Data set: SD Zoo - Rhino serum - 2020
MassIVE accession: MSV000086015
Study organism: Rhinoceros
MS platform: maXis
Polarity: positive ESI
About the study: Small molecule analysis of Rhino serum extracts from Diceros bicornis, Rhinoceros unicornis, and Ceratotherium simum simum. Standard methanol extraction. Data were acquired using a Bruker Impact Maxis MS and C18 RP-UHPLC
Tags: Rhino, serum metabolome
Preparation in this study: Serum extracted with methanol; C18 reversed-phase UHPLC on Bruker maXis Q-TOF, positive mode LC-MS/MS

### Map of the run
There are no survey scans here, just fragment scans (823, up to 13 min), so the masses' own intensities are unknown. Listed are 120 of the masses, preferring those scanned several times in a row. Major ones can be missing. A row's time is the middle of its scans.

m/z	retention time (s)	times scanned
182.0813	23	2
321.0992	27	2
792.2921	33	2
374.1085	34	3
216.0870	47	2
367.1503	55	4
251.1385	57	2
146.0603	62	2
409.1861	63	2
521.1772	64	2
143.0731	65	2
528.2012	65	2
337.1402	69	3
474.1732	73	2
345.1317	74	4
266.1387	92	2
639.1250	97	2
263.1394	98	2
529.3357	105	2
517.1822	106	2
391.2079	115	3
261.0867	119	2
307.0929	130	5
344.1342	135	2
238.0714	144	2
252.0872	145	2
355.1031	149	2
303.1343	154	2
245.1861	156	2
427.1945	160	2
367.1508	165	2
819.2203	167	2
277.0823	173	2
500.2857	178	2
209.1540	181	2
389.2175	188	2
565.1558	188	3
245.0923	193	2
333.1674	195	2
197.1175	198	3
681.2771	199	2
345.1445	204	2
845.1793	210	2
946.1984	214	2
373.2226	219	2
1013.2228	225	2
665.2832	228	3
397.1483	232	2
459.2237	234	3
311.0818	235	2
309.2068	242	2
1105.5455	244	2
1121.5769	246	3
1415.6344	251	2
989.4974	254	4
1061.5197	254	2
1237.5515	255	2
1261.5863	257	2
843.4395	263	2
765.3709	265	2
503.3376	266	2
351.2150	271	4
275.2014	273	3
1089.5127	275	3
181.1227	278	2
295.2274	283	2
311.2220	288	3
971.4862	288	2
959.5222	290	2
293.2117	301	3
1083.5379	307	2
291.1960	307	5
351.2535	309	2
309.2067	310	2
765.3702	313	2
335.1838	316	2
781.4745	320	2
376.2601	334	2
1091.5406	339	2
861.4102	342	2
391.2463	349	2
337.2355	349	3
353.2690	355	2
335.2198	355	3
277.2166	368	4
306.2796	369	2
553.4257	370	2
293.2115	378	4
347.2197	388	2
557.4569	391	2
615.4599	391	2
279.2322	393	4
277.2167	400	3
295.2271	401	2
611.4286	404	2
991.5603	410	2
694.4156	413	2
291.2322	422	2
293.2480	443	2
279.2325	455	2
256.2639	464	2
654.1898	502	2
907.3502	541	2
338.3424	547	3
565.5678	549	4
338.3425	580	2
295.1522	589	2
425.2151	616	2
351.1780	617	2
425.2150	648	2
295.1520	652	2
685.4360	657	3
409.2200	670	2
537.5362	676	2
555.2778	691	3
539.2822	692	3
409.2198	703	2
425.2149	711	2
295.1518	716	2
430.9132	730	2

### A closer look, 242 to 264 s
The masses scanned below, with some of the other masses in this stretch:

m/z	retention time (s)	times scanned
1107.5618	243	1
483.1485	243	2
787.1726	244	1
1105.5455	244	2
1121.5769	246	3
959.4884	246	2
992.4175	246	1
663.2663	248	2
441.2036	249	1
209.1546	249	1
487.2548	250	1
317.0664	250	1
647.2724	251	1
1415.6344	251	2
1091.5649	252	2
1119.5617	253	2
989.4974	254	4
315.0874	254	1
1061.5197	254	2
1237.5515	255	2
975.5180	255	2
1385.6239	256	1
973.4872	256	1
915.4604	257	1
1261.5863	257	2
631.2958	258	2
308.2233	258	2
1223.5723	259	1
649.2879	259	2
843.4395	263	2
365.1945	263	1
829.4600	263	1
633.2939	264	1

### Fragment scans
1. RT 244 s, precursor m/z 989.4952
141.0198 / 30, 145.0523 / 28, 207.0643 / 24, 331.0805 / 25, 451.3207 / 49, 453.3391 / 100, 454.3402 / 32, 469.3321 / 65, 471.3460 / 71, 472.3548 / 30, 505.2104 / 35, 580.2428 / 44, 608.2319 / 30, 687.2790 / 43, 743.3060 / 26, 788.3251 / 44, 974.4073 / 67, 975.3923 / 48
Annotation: The ion is C48H77O21+. A better scan would help confirm this.

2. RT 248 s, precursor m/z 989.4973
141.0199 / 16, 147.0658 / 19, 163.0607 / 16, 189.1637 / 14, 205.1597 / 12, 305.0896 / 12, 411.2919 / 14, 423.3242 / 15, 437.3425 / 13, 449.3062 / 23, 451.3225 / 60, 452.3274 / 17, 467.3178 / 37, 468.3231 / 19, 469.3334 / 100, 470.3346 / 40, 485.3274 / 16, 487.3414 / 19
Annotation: Ion C48H77O21+, likely [M+H]+ of C48H76O21; structure open.
Annotated peaks:
  147.0658 C6H11O4+
  163.0607 C6H11O5+
  189.1637 C14H21+
  205.1597 C14H21O+
  411.2919 C27H39O3+
  437.3425 C30H45O2+
  449.3062 C30H41O3+
  451.3225 C30H43O3+
  467.3178 C30H43O4+
  469.3334 C30H45O4+
  485.3274 C30H45O5+

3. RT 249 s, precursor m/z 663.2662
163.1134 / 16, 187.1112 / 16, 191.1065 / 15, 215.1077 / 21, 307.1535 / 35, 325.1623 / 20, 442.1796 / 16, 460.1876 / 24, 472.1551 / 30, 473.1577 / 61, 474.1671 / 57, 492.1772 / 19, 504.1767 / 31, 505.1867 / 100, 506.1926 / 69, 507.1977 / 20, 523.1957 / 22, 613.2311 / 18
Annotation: Tentative composition C34H39N4O10+.
Annotated peaks:
  187.1112 C11H13N3+•
  215.1077 C14H15O2+
  307.1535 C15H21N3O4+•
  325.1623 C12H25N2O8+
  460.1876 C26H26N3O5+
  472.1551 C31H22NO4+
  473.1577 C23H25N2O9+ (C11H14N2O lost)
  474.1671 C26H24N3O6+ (C8H15NO4 lost)
  492.1772 C26H26N3O7+ (C8H13NO3 lost)
  505.1867 C29H29O8+ (C5H10N4O2 lost)
  506.1926 C27H28N3O7+ (C7H11NO3 lost)
  523.1957 C27H29N3O8+•
  613.2311 C33H33N4O8+

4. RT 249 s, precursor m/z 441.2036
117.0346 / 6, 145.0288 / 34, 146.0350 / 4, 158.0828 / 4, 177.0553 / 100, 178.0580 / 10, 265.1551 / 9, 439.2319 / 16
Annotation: Tentative: Diferuloyl putrescine (C24H28N2O6, [M+H]+), C(=Cc1ccc(O)c(OC)c1)C(=O)NCCCCNC(=O)C=Cc1ccc(O)c(OC)c1, or a close isomer. Compound class: Benzenoids / Phenols.
Annotated peaks:
  117.0346 C8H5O+
  145.0288 C9H5O2+
  177.0553 C10H9O3+
  265.1551 C14H21N2O3+ (C10H8O3 lost)

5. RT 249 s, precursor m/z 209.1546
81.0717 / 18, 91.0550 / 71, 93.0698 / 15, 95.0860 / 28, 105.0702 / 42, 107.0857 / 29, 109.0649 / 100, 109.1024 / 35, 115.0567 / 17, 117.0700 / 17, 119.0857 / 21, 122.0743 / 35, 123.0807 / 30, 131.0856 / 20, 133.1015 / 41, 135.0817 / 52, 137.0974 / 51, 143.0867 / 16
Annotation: Ion C13H21O2+, likely [M+H]+ of C13H20O2; structure open.
Annotated peaks:
  91.0550 C7H7+ (C6H14O2 lost)
  93.0698 C7H9+ (C6H12O2 lost)
  95.0860 C7H11+ (C6H10O2 lost)
  105.0702 C8H9+ (C5H12O2 lost)
  107.0857 C8H11+ (C5H10O2 lost)
  109.0649 C7H9O+ (C6H12O lost)
  109.1024 C8H13+ (C5H8O2 lost)
  119.0857 C9H11+ (C4H10O2 lost)
  123.0807 C8H11O+ (C5H10O lost)
  131.0856 C10H11+
  133.1015 C10H13+ (C3H8O2 lost)
  135.0817 C9H11O+ (C4H10O lost)
  137.0974 C9H13O+ (C4H8O lost)
  143.0867 C11H11+

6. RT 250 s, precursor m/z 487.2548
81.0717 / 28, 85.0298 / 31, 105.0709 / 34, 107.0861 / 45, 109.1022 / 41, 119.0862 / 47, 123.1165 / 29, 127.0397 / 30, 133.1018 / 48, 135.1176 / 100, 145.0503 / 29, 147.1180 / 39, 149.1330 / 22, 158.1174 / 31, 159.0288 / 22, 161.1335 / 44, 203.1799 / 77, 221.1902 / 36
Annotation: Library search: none. Formula: undetermined. Low-mass fragments fit 161.1335 C12H17+, 149.1330 C11H17+, 147.1180 C11H15+, 145.0503 C6H9O4+, 135.1176 C10H15+, 133.1018 C10H13+, 127.0397 C6H7O3+, 119.0862 C9H11+, 109.1022 C8H13+, 107.0861 C8H11+, 105.0709 C8H9+.

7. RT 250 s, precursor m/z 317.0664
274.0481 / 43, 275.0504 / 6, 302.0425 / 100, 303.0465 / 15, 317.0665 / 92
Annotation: The ion is C16H13O7+. Class: Flavonoids.
Annotated peaks:
  274.0481 C14H10O6+•
  302.0425 C15H10O7+•
  317.0665 C16H13O7+ (precursor)

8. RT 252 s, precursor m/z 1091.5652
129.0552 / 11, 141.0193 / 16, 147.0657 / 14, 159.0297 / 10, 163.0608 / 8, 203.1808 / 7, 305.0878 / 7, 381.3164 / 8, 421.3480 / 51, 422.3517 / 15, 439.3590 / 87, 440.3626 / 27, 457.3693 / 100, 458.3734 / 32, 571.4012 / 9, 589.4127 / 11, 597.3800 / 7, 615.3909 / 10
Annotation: Ion C53H87O23+, likely [M+H]+ of C53H86O23; structure open.
Annotated peaks:
  129.0552 C6H9O3+
  141.0193 C6H5O4+
  147.0657 C6H11O4+
  159.0297 C6H7O5+
  163.0608 C6H11O5+
  203.1808 C15H23+
  305.0878 C12H17O9+
  381.3164 C27H41O+
  421.3480 C30H45O+
  439.3590 C30H47O2+
  457.3693 C30H49O3+
  615.3909 C36H55O8+
Structure candidates for C53H86O23 [M+H]+, most likely first:
  Kudzusaponin SA3, CC1OC(OC2C(OC3C(OC4CCC5(C)C(CCC6(C)C5CC=C5C7CC(C)(C)C(O)C(OC8OCC(O)C(O)C8O)C7(C)CCC56C)C4(C)CO)OC(C(=O)O)C(O)C3O)OC(CO)C(O)C2O)C(O)C(O)C1O, p=16%
  other, p=84%

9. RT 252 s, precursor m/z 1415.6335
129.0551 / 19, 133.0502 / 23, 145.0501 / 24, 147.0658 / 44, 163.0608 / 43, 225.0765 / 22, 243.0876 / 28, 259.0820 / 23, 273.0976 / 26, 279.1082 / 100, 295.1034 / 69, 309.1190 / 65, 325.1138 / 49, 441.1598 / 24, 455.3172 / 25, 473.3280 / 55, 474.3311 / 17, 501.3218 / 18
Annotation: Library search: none. Formula: undetermined. Low-mass fragments fit 163.0608 C6H11O5+, 147.0658 C6H11O4+, 145.0501 C6H9O4+, 133.0502 C5H9O4+, 129.0551 C6H9O3+.

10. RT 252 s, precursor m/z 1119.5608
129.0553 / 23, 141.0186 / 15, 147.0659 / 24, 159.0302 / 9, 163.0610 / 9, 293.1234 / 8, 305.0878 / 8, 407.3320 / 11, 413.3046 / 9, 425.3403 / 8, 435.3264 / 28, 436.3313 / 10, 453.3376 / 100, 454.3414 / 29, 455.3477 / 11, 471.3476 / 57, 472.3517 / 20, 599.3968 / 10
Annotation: Ion C54H87O24+, likely [M+H]+ of C54H86O24; structure open. Class: Prenol lipids.
Annotated peaks:
  129.0553 C6H9O3+
  141.0186 C6H5O4+
  147.0659 C6H11O4+
  159.0302 C6H7O5+
  163.0610 C6H11O5+
  293.1234 C12H21O8+
  305.0878 C12H17O9+
  407.3320 C29H43O+
  435.3264 C30H43O2+
  453.3376 C30H45O3+
  471.3476 C30H47O4+

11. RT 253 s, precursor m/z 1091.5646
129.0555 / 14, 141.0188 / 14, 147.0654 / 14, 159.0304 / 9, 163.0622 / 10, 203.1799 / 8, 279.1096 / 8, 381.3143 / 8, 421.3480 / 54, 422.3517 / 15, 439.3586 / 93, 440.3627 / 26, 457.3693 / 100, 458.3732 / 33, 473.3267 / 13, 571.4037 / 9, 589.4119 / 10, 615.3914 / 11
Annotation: Ion C53H87O23+, likely [M+H]+ of C53H86O23; structure open.
Annotated peaks:
  129.0555 C6H9O3+
  141.0188 C6H5O4+
  147.0654 C6H11O4+
  159.0304 C6H7O5+
  203.1799 C15H23+
  279.1096 C11H19O8+
  421.3480 C30H45O+
  439.3586 C30H47O2+
  457.3693 C30H49O3+
  473.3267 C29H45O5+
  615.3914 C36H55O8+
Structure candidates for C53H86O23 [M+H]+, most likely first:
  Kudzusaponin SA3, CC1OC(OC2C(OC3C(OC4CCC5(C)C(CCC6(C)C5CC=C5C7CC(C)(C)C(O)C(OC8OCC(O)C(O)C8O)C7(C)CCC56C)C4(C)CO)OC(C(=O)O)C(O)C3O)OC(CO)C(O)C2O)C(O)C(O)C1O, p=16%
  other, p=84%

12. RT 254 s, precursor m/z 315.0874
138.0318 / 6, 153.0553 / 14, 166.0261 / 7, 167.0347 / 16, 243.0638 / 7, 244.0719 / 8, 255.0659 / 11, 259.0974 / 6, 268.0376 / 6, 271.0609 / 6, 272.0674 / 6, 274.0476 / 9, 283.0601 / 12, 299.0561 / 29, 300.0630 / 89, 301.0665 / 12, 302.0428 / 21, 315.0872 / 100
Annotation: Ion C17H15O6+, likely [M+H]+ of C17H14O6; structure open. Class: Isoflavonoids.
Annotated peaks:
  153.0553 C8H9O3+ (C9H6O3 lost)
  167.0347 C8H7O4+ (C9H8O2 lost)
  255.0659 C15H11O4+ (C2H4O2 lost)
  259.0974 C15H15O4+ (C2O2 lost)
  271.0609 C15H11O5+ (C2H4O lost)
  274.0476 C14H10O6+•
  299.0561 C16H11O6+ (CH4 lost)
  300.0630 C16H12O6+•
  315.0872 C17H15O6+ (precursor)

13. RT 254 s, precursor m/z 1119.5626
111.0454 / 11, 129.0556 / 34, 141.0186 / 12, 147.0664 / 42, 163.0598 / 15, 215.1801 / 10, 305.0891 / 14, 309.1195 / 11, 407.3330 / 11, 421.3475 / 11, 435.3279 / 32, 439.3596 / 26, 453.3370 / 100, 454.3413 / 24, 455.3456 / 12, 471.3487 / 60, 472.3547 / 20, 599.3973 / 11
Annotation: Ion C54H87O24+, likely [M+H]+ of C54H86O24; structure open. Class: Prenol lipids.
Annotated peaks:
  111.0454 C6H7O2+
  129.0556 C6H9O3+
  141.0186 C6H5O4+
  147.0664 C6H11O4+
  163.0598 C6H11O5+
  215.1801 C16H23+
  305.0891 C12H17O9+
  309.1195 C12H21O9+
  407.3330 C29H43O+
  421.3475 C30H45O+
  435.3279 C30H43O2+
  439.3596 C30H47O2+
  453.3370 C30H45O3+
  471.3487 C30H47O4+

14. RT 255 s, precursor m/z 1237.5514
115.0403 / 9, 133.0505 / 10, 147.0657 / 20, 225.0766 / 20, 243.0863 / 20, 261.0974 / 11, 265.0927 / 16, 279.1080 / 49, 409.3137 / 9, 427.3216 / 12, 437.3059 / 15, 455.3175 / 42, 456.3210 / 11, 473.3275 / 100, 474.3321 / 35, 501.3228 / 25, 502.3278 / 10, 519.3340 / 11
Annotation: Ion C57H89O29+, likely [M+H]+ of C57H88O29; structure open. Class: Prenol lipids.
Annotated peaks:
  115.0403 C5H7O3+
  133.0505 C5H9O4+
  147.0657 C6H11O4+
  225.0766 C11H13O5+
  243.0863 C11H15O6+
  261.0974 C11H17O7+
  265.0927 C10H17O8+
  279.1080 C11H19O8+
  427.3216 C28H43O3+
  437.3059 C29H41O3+
  455.3175 C29H43O4+
  473.3275 C29H45O5+
  501.3228 C30H45O6+
  519.3340 C30H47O7+
Structure candidates for C57H88O29 [M+H]+, most likely first:
  CC1OC(OC2C(OC(=O)C34CCC(C)(C)CC3C3=CCC5C6(C)CC(O)C(OC7OC(C(=O)O)C(O)C(O)C7O)C(C)(C(=O)O)C6CCC5(C)C3(C)CC4O)OCC(O)C2O)C(O)C(O)C1OC1OCC(O)C(OC2OCC(O)(CO)C2O)C1O (in silico), p=5%
  CC1OC(OC2C(OC(=O)C34CCC(C)(C)CC3C3=CCC5C6(C)CC(O)C(OC7OC(C(=O)O)C(O)C(O)C7O)C(C)(C(=O)O)C6CCC5(C)C3(C)CC4O)OCC(O)C2O)C(O)C(OC2OCC(O)(CO)C2O)C1OC1OCC(O)C(O)C1O, p=4%
  CC1OC(OC2C(OC(=O)C34CCC(C)(C)CC3C3=CCC5C6(C)CC(O)C(OC7OC(C(=O)O)C(O)C(O)C7O)C(C)(C(=O)O)C6CCC5(C)C3(C)CC4O)OCC(O)C2O)C(O)C(OC2OCC(O)C(O)C2O)C1OC1OCC(O)C(O)C1O, p=3%
  other, p=88%

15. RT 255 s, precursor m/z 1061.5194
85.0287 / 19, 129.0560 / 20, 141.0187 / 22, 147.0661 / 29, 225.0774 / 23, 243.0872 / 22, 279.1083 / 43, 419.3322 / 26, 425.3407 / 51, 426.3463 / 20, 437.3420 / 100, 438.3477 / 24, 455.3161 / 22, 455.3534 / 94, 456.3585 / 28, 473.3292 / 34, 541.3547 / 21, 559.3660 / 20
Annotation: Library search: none. Formula: undetermined. Low-mass fragments fit 85.0287 C4H5O2+.

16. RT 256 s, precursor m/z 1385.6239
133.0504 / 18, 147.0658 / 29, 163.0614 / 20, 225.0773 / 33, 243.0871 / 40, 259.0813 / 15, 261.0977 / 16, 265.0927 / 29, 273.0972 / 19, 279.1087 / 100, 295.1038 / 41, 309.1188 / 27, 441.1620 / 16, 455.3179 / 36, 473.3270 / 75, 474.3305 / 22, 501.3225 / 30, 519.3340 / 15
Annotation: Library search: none. Formula: undetermined. Low-mass fragments fit 147.0658 C6H11O4+.

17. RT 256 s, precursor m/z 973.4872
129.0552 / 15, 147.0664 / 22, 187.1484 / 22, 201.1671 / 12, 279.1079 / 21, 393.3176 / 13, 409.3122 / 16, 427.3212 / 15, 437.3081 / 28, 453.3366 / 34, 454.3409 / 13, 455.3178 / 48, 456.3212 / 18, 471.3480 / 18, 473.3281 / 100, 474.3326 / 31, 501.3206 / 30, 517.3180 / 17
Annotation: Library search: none. Formula: undetermined. Low-mass fragments fit 129.0552 C6H9O3+.

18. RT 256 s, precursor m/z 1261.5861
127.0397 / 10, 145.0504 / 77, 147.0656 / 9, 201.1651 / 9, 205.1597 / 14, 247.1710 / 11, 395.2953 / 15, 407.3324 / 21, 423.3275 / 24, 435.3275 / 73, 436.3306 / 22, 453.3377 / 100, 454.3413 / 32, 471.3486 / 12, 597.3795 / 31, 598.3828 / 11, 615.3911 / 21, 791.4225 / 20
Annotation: [M+H-2H2O]+ of C60H96O30; a weak lead is Ladyginoside D, CC1(C)CCC2(C(=O)OC3OC(COC4OC(CO)C(OC5OC(CO)C(O)C(O)C5O)C(O)C4O)C(O)C(O)C3O)CCC3(C)C(=CCC4C5(C)CCC(OC6OC(C(=O)O)C(OC7OC(CO)C(O)C(O)C7O)C(O)C6O)C(C)(CO)C5CCC43C)C2C1 or something close to it.
Annotated peaks:
  127.0397 C6H7O3+
  145.0504 C6H9O4+
  147.0656 C6H11O4+
  201.1651 C15H21+
  205.1597 C14H21O+
  247.1710 C16H23O2+
  395.2953 C27H39O2+
  407.3324 C29H43O+
  423.3275 C29H43O2+
  435.3275 C30H43O2+
  453.3377 C30H45O3+
  471.3486 C30H47O4+
  791.4225 C42H63O14+

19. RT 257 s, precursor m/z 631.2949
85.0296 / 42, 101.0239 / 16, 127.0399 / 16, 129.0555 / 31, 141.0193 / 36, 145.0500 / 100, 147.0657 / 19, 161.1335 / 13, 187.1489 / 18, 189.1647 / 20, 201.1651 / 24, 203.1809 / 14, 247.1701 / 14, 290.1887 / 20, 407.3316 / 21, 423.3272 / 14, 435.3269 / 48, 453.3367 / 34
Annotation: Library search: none. Formula: undetermined. Low-mass fragments fit 161.1335 C12H17+, 141.0193 C6H5O4+, 129.0555 C6H9O3+, 127.0399 C6H7O3+, 101.0239 C4H5O3+.

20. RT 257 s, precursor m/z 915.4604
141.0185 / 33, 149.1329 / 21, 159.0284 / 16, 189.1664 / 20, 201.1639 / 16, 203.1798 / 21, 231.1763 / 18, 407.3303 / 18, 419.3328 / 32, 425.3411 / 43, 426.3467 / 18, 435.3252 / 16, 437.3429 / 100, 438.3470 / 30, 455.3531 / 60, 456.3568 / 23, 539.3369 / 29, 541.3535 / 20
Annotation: Ion C45H71O19+, likely [M+H]+ of C45H70O19; structure open.
Annotated peaks:
  141.0185 C6H5O4+
  149.1329 C11H17+
  201.1639 C15H21+
  203.1798 C15H23+
  419.3328 C30H43O+
  437.3429 C30H45O2+
  455.3531 C30H47O3+
  539.3369 C33H47O6+
  541.3535 C33H49O6+

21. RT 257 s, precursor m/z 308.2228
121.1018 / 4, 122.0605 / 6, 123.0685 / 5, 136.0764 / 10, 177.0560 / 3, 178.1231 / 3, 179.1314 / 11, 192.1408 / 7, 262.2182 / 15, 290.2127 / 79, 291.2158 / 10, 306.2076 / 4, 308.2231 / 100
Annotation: Ion C18H30NO3+, likely [M+H]+ of C18H29NO3; structure open.
Annotated peaks:
  121.1018 C9H13+ (C9H17NO3 lost)
  122.0605 C7H8NO+ (C11H22O2 lost)
  136.0764 C8H10NO+ (C10H20O2 lost)
  178.1231 C11H16NO+ (C7H14O2 lost)
  179.1314 C11H17NO+•
  262.2182 C17H28NO+ (CH2O2 lost)
  290.2127 C18H28NO2+ (H2O lost)
  308.2231 C18H30NO3+ (precursor)

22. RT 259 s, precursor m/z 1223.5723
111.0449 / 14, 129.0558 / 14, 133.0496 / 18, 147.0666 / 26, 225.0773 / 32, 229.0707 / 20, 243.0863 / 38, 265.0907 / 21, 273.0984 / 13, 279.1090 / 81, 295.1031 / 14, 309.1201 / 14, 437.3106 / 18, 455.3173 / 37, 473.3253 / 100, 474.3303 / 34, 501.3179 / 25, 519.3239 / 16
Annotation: Level 3: related to the [M+H]+ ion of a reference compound, CC1OC(OC2C(OC(=O)C34CCC(C)(C)CC3C3=CCC5C6(C)CC(O)C(OC7OC(CO)C(O)C(O)C7OC7OCC(O)C(O)C7O)C(C)(C(=O)O)C6CCC5(C)C3(C)CC4)OCC(O)C2O)C(O)C(O)C1OC1OCC(O)C(O)C1O, with +O (+15.9949 Da). Formula C57H90O28, [M+H]+. Probably an extra oxygen (hydroxylated or oxidized form); the site is not known. Treat the relationship as a lead only.
Annotated peaks:
  111.0449 C6H7O2+
  129.0558 C6H9O3+
  133.0496 C5H9O4+
  147.0666 C6H11O4+
  225.0773 C11H13O5+
  229.0707 C10H13O6+
  243.0863 C11H15O6+
  273.0984 C12H17O7+
  279.1090 C11H19O8+
  295.1031 C11H19O9+
  309.1201 C12H21O9+
  455.3173 C29H43O4+

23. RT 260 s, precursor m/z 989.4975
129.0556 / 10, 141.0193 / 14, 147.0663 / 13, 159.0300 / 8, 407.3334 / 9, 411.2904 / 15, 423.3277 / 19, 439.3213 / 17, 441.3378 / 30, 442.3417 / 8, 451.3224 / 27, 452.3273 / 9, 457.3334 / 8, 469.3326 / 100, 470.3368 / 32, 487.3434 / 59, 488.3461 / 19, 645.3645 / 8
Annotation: Ion C48H77O21+, likely [M+H]+ of C48H76O21; structure open.
Annotated peaks:
  129.0556 C6H9O3+
  141.0193 C6H5O4+
  147.0663 C6H11O4+
  159.0300 C6H7O5+
  407.3334 C29H43O+
  411.2904 C27H39O3+
  423.3277 C29H43O2+
  439.3213 C29H43O3+
  441.3378 C29H45O3+
  451.3224 C30H43O3+
  457.3334 C29H45O4+
  469.3326 C30H45O4+
  487.3434 C30H47O5+
  645.3645 C36H53O10+

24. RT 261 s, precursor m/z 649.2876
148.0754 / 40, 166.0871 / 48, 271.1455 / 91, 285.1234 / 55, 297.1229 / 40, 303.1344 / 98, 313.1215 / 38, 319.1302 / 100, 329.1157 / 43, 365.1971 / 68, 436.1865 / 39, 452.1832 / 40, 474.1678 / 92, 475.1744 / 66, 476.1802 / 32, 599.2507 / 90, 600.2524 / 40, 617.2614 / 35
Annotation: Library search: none. Formula: undetermined. Precursor loses CH4O to 617.2614. Low-mass fragments fit 166.0871 C9H12NO2+.

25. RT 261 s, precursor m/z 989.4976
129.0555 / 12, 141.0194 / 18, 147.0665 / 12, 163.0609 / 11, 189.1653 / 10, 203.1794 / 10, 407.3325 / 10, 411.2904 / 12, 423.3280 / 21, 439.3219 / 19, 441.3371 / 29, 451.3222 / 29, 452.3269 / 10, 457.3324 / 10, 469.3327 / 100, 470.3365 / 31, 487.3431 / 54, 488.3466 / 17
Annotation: Ion C48H77O21+, likely [M+H]+ of C48H76O21; structure open.
Annotated peaks:
  129.0555 C6H9O3+
  141.0194 C6H5O4+
  147.0665 C6H11O4+
  163.0609 C6H11O5+
  189.1653 C14H21+
  203.1794 C15H23+
  407.3325 C29H43O+
  411.2904 C27H39O3+
  423.3280 C29H43O2+
  439.3219 C29H43O3+
  441.3371 C29H45O3+
  451.3222 C30H43O3+
  457.3324 C29H45O4+
  469.3327 C30H45O4+
  487.3431 C30H47O5+

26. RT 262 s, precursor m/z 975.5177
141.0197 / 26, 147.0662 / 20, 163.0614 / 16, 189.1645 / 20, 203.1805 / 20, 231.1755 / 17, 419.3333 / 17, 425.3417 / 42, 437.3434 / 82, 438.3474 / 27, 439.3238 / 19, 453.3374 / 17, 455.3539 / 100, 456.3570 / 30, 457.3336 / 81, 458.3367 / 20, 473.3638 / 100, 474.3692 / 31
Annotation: Ion C48H79O20+, likely [M+H]+ of C48H78O20; structure open. Class: Prenol lipids.
Annotated peaks:
  141.0197 C6H5O4+
  147.0662 C6H11O4+
  163.0614 C6H11O5+
  189.1645 C14H21+
  203.1805 C15H23+
  231.1755 C16H23O+
  419.3333 C30H43O+
  425.3417 C29H45O2+
  437.3434 C30H45O2+
  439.3238 C29H43O3+
  453.3374 C30H45O3+
  455.3539 C30H47O3+
  457.3336 C29H45O4+
  473.3638 C30H49O4+
Structure candidates for C48H78O20 [M+H]+, most likely first:
  CC1OC(OC2C(OC3C(OC4CCC5(C)C(CCC6(C)C5CC=C5C7CC(C)(CO)C(O)C(O)C7(C)CCC56C)C4(C)CO)OC(C(=O)O)C(O)C3O)OC(CO)C(O)C2O)C(O)C(O)C1O, p=24%
  other, p=76%

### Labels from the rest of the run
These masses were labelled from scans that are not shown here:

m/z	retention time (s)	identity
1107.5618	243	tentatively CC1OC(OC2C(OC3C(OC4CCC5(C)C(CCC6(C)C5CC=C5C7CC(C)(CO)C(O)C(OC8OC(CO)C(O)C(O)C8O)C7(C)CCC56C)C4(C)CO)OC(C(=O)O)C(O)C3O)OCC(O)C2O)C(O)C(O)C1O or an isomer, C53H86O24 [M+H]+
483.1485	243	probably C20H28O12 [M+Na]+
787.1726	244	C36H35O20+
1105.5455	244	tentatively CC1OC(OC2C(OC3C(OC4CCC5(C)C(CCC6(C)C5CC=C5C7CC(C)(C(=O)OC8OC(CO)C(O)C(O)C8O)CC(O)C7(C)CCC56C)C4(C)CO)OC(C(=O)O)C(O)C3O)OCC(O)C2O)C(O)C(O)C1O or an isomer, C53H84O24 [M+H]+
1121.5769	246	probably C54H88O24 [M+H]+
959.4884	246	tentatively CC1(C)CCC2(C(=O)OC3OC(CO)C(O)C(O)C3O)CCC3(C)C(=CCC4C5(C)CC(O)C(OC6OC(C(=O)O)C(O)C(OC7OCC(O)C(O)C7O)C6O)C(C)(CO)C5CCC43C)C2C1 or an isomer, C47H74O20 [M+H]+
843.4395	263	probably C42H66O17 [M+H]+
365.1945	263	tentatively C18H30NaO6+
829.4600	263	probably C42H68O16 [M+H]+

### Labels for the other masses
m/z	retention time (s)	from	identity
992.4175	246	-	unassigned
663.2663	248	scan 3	tentatively C34H39N4O10+
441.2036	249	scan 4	tentatively Diferuloyl putrescine or an isomer, C24H28N2O6 [M+H]+
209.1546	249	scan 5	probably C13H20O2 [M+H]+
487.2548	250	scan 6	unassigned
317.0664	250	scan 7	C16H13O7+
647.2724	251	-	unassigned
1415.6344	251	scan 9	unassigned
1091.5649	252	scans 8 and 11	probably C53H86O23 [M+H]+
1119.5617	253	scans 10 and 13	probably C54H86O24 [M+H]+
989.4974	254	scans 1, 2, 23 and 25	probably C48H76O21 [M+H]+
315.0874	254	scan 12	probably C17H14O6 [M+H]+
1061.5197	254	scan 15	unassigned
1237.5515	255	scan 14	probably C57H88O29 [M+H]+
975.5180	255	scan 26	probably C48H78O20 [M+H]+
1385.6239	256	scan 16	unassigned
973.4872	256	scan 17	unassigned
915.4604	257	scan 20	probably C45H70O19 [M+H]+
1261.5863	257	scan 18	tentatively Ladyginoside D or an isomer, C60H96O30 [M+H-2H2O]+
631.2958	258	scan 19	unassigned
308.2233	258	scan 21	probably C18H29NO3 [M+H]+
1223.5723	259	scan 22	probably C57H90O28 [M+H]+
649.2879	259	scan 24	unassigned
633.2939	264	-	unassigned